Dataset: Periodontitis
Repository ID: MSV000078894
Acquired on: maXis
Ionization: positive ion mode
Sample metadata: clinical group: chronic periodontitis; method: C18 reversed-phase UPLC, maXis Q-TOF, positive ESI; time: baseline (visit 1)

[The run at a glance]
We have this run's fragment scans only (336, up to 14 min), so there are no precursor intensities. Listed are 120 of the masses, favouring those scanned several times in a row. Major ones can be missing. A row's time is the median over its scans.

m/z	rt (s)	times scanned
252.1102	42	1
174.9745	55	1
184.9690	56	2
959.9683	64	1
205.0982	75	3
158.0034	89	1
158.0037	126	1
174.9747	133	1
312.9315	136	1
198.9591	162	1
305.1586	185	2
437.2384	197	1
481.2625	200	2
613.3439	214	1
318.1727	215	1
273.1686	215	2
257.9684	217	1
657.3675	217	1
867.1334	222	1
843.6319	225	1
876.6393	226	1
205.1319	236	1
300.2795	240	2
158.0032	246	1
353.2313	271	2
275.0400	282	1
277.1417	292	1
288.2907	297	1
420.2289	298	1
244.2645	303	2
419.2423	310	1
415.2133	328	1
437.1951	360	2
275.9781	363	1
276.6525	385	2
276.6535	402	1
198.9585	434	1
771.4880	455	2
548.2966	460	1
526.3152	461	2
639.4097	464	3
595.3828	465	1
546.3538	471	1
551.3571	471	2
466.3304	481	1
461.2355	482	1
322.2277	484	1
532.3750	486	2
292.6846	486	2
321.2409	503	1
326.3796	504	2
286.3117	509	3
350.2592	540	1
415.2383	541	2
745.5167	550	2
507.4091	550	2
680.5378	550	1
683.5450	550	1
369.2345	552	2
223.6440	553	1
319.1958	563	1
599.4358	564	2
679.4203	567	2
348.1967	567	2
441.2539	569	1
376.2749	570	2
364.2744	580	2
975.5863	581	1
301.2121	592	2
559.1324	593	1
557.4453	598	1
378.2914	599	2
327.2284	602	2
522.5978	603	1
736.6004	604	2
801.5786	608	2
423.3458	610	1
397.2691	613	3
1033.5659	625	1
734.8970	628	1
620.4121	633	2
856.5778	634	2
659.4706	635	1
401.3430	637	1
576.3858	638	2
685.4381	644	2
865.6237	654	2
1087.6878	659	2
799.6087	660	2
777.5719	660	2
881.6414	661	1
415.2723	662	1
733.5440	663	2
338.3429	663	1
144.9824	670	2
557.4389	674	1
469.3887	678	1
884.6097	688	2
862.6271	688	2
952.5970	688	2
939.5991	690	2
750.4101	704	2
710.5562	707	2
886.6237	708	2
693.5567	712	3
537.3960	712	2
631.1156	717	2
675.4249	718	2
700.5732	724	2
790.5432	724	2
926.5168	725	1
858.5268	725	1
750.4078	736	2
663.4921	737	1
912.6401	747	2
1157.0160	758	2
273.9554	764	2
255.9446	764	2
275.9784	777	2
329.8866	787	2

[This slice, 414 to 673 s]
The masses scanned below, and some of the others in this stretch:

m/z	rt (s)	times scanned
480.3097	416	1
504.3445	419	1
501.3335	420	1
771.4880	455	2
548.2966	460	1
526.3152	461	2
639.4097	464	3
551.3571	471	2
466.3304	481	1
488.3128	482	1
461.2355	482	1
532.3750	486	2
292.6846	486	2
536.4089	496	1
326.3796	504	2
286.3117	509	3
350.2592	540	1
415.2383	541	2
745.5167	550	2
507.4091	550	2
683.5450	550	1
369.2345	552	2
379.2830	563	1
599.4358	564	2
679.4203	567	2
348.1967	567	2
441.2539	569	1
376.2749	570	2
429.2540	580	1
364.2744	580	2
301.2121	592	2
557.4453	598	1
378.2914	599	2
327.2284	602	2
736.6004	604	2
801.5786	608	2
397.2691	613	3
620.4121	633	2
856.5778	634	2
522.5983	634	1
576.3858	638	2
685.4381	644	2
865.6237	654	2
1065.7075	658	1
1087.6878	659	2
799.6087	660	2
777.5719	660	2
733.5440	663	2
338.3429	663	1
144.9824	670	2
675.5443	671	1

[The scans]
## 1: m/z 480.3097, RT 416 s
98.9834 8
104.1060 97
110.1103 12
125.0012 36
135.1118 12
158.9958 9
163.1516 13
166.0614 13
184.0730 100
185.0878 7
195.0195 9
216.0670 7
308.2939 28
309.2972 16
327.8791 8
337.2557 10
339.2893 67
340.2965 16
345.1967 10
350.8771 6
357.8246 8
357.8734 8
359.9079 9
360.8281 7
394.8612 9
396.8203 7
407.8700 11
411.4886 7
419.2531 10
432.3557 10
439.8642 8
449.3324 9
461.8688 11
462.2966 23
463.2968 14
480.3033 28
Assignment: Composition C23H47NO7P+; not identified further. Estimated probability 0.92. Likely class: Glycerophospholipids.
Peak assignments:
  98.9834 H4O4P+
  104.1060 C5H14NO+
  125.0012 C2H6O4P+
  166.0614 C5H13NO3P+
  184.0730 C5H15NO4P+
  195.0195 C9H8O3P+
  308.2939 C20H38NO+
  339.2893 C21H39O3+
  419.2531 C21H40O6P+ (loss of C2H7NO)
  462.2966 C23H45NO6P+ (loss of H2O)

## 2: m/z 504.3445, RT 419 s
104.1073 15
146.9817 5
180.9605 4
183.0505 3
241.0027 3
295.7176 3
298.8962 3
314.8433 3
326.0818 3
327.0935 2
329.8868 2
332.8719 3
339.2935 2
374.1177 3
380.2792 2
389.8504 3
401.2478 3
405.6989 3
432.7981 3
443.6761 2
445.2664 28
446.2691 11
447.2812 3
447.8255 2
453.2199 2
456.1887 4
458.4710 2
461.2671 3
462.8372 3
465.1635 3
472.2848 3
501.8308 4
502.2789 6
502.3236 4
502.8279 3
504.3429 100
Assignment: Tentatively the lipid LPC O-16:0 (C24H52NO6P, [M+Na]+). Estimated probability 0.58.
Peak assignments:
  104.1073 C5H14NO+
  146.9817 C2H5NaO4P+
  339.2935 C21H39O3+
  445.2664 C21H43NaO6P+ (loss of C3H9N)
  447.2812 C21H45NaO6P+ (loss of C3H7N)
  504.3429 precursor

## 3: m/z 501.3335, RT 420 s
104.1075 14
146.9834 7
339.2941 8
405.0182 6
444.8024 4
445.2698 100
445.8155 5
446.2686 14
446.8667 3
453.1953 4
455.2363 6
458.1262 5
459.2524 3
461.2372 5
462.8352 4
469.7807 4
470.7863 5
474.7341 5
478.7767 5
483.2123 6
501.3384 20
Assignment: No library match. Formula: undetermined. Mass differences fit C4H8 to 445.2698.

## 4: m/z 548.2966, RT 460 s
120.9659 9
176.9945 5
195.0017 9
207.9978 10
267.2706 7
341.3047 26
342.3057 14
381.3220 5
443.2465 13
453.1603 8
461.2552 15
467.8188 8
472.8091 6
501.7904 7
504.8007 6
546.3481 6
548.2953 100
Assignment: Tentatively the lipid LPS 18:0 (C24H48NO9P, [M+Na]+). Estimated probability 0.56.
Peak assignments:
  207.9978 C3H8NNaO6P+
  267.2706 C18H35O+
  341.3047 C21H41O3+
  548.2953 precursor

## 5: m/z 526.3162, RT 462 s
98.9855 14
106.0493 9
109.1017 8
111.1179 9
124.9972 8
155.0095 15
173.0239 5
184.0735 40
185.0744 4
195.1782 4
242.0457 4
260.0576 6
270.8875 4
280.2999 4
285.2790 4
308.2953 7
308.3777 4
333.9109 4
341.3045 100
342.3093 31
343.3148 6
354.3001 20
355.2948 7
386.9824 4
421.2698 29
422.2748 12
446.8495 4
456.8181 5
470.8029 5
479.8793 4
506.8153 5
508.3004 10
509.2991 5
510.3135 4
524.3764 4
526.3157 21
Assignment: Appears at about the same time as scan 4, and the two masses fit one molecule, C24H48NO9P, as [M+Na]+ there and [M+H]+ here. Tentatively the lipid LPS 18:0 (C24H48NO9P, [M+H]+). Estimated probability 0.62.
Peak assignments:
  98.9855 H4O4P+
  106.0493 C3H8NO3+
  109.1017 C8H13+
  111.1179 C8H15+
  155.0095 C3H8O5P+
  184.0735 C5H15NO4P+
  308.2953 C20H38NO+
  341.3045 C21H41O3+
  354.3001 C21H40NO3+
  421.2698 C21H42O6P+
  508.3004 C24H47NO8P+ (loss of H2O)
  526.3157 precursor

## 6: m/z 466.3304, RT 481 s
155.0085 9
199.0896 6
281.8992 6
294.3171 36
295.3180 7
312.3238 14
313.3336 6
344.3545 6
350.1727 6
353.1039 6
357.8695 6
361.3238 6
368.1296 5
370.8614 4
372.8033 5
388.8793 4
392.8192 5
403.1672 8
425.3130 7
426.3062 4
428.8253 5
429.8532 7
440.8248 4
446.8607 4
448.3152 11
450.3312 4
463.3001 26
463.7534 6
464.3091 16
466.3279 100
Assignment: Best ion formula, uncertain: C23H49NO6P+.

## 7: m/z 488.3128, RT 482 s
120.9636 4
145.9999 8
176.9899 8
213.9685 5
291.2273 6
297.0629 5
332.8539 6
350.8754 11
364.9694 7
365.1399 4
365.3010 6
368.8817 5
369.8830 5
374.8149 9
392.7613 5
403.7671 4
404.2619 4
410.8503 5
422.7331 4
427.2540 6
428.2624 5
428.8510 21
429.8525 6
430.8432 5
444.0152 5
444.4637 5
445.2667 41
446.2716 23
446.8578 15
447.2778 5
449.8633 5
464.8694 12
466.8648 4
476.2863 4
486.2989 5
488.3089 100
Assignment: Best ion formula, uncertain: C23H48NNaO6P+. Another ion of the same compound would help confirm this.

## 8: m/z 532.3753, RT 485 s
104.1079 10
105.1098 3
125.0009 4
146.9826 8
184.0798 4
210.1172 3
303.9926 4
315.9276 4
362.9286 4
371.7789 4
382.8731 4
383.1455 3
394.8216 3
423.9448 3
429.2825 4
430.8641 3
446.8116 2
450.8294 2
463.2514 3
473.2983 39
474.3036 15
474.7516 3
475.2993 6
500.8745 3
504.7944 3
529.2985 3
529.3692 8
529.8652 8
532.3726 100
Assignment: Tentatively the lipid LPC O-18:0 (C26H56NO6P, [M+Na]+). Estimated probability 0.58.
Peak assignments:
  104.1079 C5H14NO+
  473.2983 C23H47NaO6P+ (loss of C3H9N)
  532.3726 precursor

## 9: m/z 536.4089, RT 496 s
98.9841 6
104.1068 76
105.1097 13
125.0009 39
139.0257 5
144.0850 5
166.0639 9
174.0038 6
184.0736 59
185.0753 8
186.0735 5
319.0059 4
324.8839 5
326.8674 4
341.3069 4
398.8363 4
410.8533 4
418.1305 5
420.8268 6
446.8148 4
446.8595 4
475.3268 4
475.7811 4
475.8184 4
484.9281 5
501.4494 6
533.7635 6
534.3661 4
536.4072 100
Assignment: Tentatively the lipid LPC O-20:1 (C28H58NO6P, [M+H]+). Estimated probability 0.53.
Peak assignments:
  98.9841 H4O4P+
  104.1068 C5H14NO+
  125.0009 C2H6O4P+
  184.0736 C5H15NO4P+
  341.3069 C21H41O3+
  536.4072 precursor

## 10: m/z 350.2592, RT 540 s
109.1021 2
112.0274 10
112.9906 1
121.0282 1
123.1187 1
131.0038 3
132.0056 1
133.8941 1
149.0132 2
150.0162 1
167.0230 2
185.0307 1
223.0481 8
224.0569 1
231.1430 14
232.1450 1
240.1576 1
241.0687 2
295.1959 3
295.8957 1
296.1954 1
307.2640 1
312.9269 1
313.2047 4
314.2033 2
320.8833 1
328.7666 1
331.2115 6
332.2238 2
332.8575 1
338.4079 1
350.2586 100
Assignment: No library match. Formula: undetermined.

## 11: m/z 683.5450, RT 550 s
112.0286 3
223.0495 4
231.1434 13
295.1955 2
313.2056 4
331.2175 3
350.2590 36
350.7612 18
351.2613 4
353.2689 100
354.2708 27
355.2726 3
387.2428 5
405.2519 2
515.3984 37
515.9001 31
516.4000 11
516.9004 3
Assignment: Composition C38H76NaO8+; not identified further. Estimated probability 0.99.

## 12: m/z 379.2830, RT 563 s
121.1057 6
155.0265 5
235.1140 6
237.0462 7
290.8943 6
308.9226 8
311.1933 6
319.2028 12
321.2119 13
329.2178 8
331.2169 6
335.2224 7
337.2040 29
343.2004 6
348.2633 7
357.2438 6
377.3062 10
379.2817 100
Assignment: Composition C21H40NaO4+; not identified further. Another ion of the same compound would help confirm this.

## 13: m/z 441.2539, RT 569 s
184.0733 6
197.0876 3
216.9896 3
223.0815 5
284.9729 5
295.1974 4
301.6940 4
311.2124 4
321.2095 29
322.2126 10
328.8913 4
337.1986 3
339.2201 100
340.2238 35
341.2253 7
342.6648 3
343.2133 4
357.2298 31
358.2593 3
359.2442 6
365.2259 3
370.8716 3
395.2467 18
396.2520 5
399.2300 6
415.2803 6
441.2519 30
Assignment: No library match. Ranked ion formulas (unconfirmed): C21H37N4O4S+, score 0.10. Mass differences fit CH2O2 to 395.2467.

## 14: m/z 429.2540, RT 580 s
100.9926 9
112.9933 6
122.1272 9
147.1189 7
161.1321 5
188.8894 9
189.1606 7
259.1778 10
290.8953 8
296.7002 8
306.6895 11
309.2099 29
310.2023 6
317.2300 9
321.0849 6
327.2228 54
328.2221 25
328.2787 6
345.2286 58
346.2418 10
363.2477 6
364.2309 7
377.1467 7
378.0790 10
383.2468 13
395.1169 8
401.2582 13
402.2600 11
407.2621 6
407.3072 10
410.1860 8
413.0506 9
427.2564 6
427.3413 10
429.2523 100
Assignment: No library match. Formula: undetermined. Mass differences fit CO to 401.2582, CH2O2 to 383.2468.

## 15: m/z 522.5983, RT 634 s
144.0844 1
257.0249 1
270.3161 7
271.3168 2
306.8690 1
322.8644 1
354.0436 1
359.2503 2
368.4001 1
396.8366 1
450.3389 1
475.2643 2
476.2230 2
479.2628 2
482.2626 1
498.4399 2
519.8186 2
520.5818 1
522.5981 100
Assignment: Best ion formula, uncertain: C36H76N+.

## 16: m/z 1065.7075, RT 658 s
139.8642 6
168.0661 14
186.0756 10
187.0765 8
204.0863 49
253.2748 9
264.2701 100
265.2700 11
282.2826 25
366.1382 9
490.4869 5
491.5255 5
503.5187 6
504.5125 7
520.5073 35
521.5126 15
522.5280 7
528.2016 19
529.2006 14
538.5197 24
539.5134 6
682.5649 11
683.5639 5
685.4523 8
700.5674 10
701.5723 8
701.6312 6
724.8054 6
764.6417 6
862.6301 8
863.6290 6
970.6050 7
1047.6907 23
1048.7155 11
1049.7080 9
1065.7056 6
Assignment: C54H101N2O18+; most likely C54H100N2O18 as [M+H]+. No structure assigned. Estimated probability 0.75. Likely class: Sphingolipids.
Structure candidates for C54H100N2O18 [M+H]+, most likely first:
  GA2 d18:1/16:0, CCCCCCCCCCCCCC=CC(O)C(COC1OC(CO)C(OC2OC(CO)C(OC3OC(CO)C(O)C(O)C3NC(C)=O)C(O)C2O)C(O)C1O)NC(=O)CCCCCCCCCCCCCCC (0.21)
  CCCCCCCCCCCCCC=CC(O)C(COC1OC(CO)C(OC2OC(CO)C(O)C(OC3OC(CO)C(O)C(O)C3NC(C)=O)C2O)C(O)C1O)NC(=O)CCCCCCCCCCCCCCC (0.20)
  GA2 d20:1/14:0, CCCCCCCCCCCCCCCC=CC(O)C(COC1OC(CO)C(OC2OC(CO)C(OC3OC(CO)C(O)C(O)C3NC(C)=O)C(O)C2O)C(O)C1O)NC(=O)CCCCCCCCCCCCC (0.06)
  GA2 d18:0/16:1, CCCCCCCCCC=CCCCCC(=O)NC(COC1OC(CO)C(OC2OC(CO)C(OC3OC(CO)C(O)C(O)C3NC(C)=O)C(O)C2O)C(O)C1O)C(O)CCCCCCCCCCCCCCC (0.05)
  GA2 d20:0/14:1, CCCCC=CCCCCCCCC(=O)NC(COC1OC(CO)C(OC2OC(CO)C(OC3OC(CO)C(O)C(O)C3NC(C)=O)C(O)C2O)C(O)C1O)C(O)CCCCCCCCCCCCCCCCC (0.04)
  something else (0.44)
Peak assignments:
  168.0661 C8H10NO3+
  186.0756 C8H12NO4+
  187.0765 C12H11O2+
  204.0863 C8H14NO5+
  264.2701 C18H34N+
  282.2826 C18H36NO+
  491.5255 C33H67N2+
  503.5187 C35H67O+
  504.5125 C34H66NO+
  682.5649 C40H76NO7+
  683.5639 C39H75N2O7+
  700.5674 C40H78NO8+
  701.6312 C42H85O7+
  764.6417 C46H86NO7+
  862.6301 C46H88NO13+
  863.6290 C45H87N2O13+
  970.6050 C51H88NO16+
  1047.6907 C54H99N2O17+ (loss of H2O)
  1065.7056 precursor

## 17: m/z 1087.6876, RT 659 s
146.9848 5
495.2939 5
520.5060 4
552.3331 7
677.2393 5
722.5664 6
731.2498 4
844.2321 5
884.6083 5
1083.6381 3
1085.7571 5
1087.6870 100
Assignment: Elutes with scan 16, and together they fit one molecule, C54H100N2O18, as [M+H]+ there and [M+Na]+ here. So this ion is probably C54H100N2NaO18+.

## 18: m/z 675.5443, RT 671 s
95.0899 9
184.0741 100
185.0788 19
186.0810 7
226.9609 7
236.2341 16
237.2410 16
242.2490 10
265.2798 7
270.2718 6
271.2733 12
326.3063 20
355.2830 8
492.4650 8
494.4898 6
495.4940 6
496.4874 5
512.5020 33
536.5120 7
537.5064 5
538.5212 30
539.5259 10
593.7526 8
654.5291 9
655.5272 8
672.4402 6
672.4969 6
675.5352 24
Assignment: [M+H]+ of SM 32:1;O2, C37H75N2O6P (rule-based lipid annotation).
Peak assignments:
  242.2490 C15H32NO+
  271.2733 C16H35N2O+
  326.3063 C20H40NO2+
  496.4874 C35H62N+
  538.5212 C34H68NO3+

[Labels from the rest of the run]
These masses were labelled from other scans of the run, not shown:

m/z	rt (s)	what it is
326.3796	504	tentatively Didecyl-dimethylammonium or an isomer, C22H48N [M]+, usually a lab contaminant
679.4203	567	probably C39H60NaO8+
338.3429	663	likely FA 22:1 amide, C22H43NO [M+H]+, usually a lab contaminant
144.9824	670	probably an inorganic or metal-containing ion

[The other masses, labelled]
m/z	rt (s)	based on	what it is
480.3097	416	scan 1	C23H47NO7P+
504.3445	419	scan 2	tentatively LPC O-16:0, C24H52NO6P [M+Na]+
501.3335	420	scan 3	unknown
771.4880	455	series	likely an ethoxylated polymer, one of a series 44.026 Da apart in neutral mass
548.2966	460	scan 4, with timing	probably [M+Na]+ of the molecule that gives 526.3152 (tentatively LPS 18:0)
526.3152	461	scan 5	tentatively LPS 18:0, C24H48NO9P [M+H]+
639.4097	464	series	likely an ethoxylated polymer, one of a series 44.026 Da apart in neutral mass
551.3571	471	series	likely an ethoxylated polymer, one of a series 44.026 Da apart in neutral mass
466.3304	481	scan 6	tentatively C23H49NO6P+
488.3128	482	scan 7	tentatively C23H48NNaO6P+
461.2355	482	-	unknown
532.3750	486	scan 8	tentatively LPC O-18:0, C26H56NO6P [M+Na]+
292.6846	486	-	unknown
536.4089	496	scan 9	tentatively LPC O-20:1, C28H58NO6P [M+H]+
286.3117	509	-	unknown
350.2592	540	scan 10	unknown
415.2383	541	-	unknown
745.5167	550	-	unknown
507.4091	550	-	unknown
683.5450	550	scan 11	C38H76NaO8+
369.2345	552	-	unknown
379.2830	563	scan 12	probably C21H40NaO4+
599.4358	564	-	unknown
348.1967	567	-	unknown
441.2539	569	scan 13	unknown
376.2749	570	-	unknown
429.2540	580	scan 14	unknown
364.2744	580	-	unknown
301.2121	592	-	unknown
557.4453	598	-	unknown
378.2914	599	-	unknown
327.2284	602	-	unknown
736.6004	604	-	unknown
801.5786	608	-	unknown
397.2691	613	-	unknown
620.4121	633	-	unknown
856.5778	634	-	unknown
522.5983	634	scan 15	tentatively C36H76N+
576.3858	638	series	likely an ethoxylated polymer, one of a series 44.026 Da apart in neutral mass
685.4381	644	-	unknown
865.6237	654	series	likely an ethoxylated polymer, one of a series 44.026 Da apart in neutral mass
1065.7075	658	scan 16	probably C54H100N2O18 [M+H]+
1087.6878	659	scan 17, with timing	probably [M+Na]+ of the molecule that gives 1065.7075 (C54H100N2O18)
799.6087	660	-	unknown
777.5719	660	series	likely an ethoxylated polymer, one of a series 44.026 Da apart in neutral mass
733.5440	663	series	likely an ethoxylated polymer, one of a series 44.026 Da apart in neutral mass
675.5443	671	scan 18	SM 32:1;O2, C37H75N2O6P [M+H]+

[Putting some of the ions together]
- At 461 s, 2 masses probably come from one molecule, tentatively LPS 18:0 (C24H48NO9P): 526.3152 [M+H]+ and 548.2966 [M+Na]+.
- At 658 s, 2 masses probably come from one molecule, C54H100N2O18: 1065.7075 [M+H]+ and 1087.6878 [M+Na]+.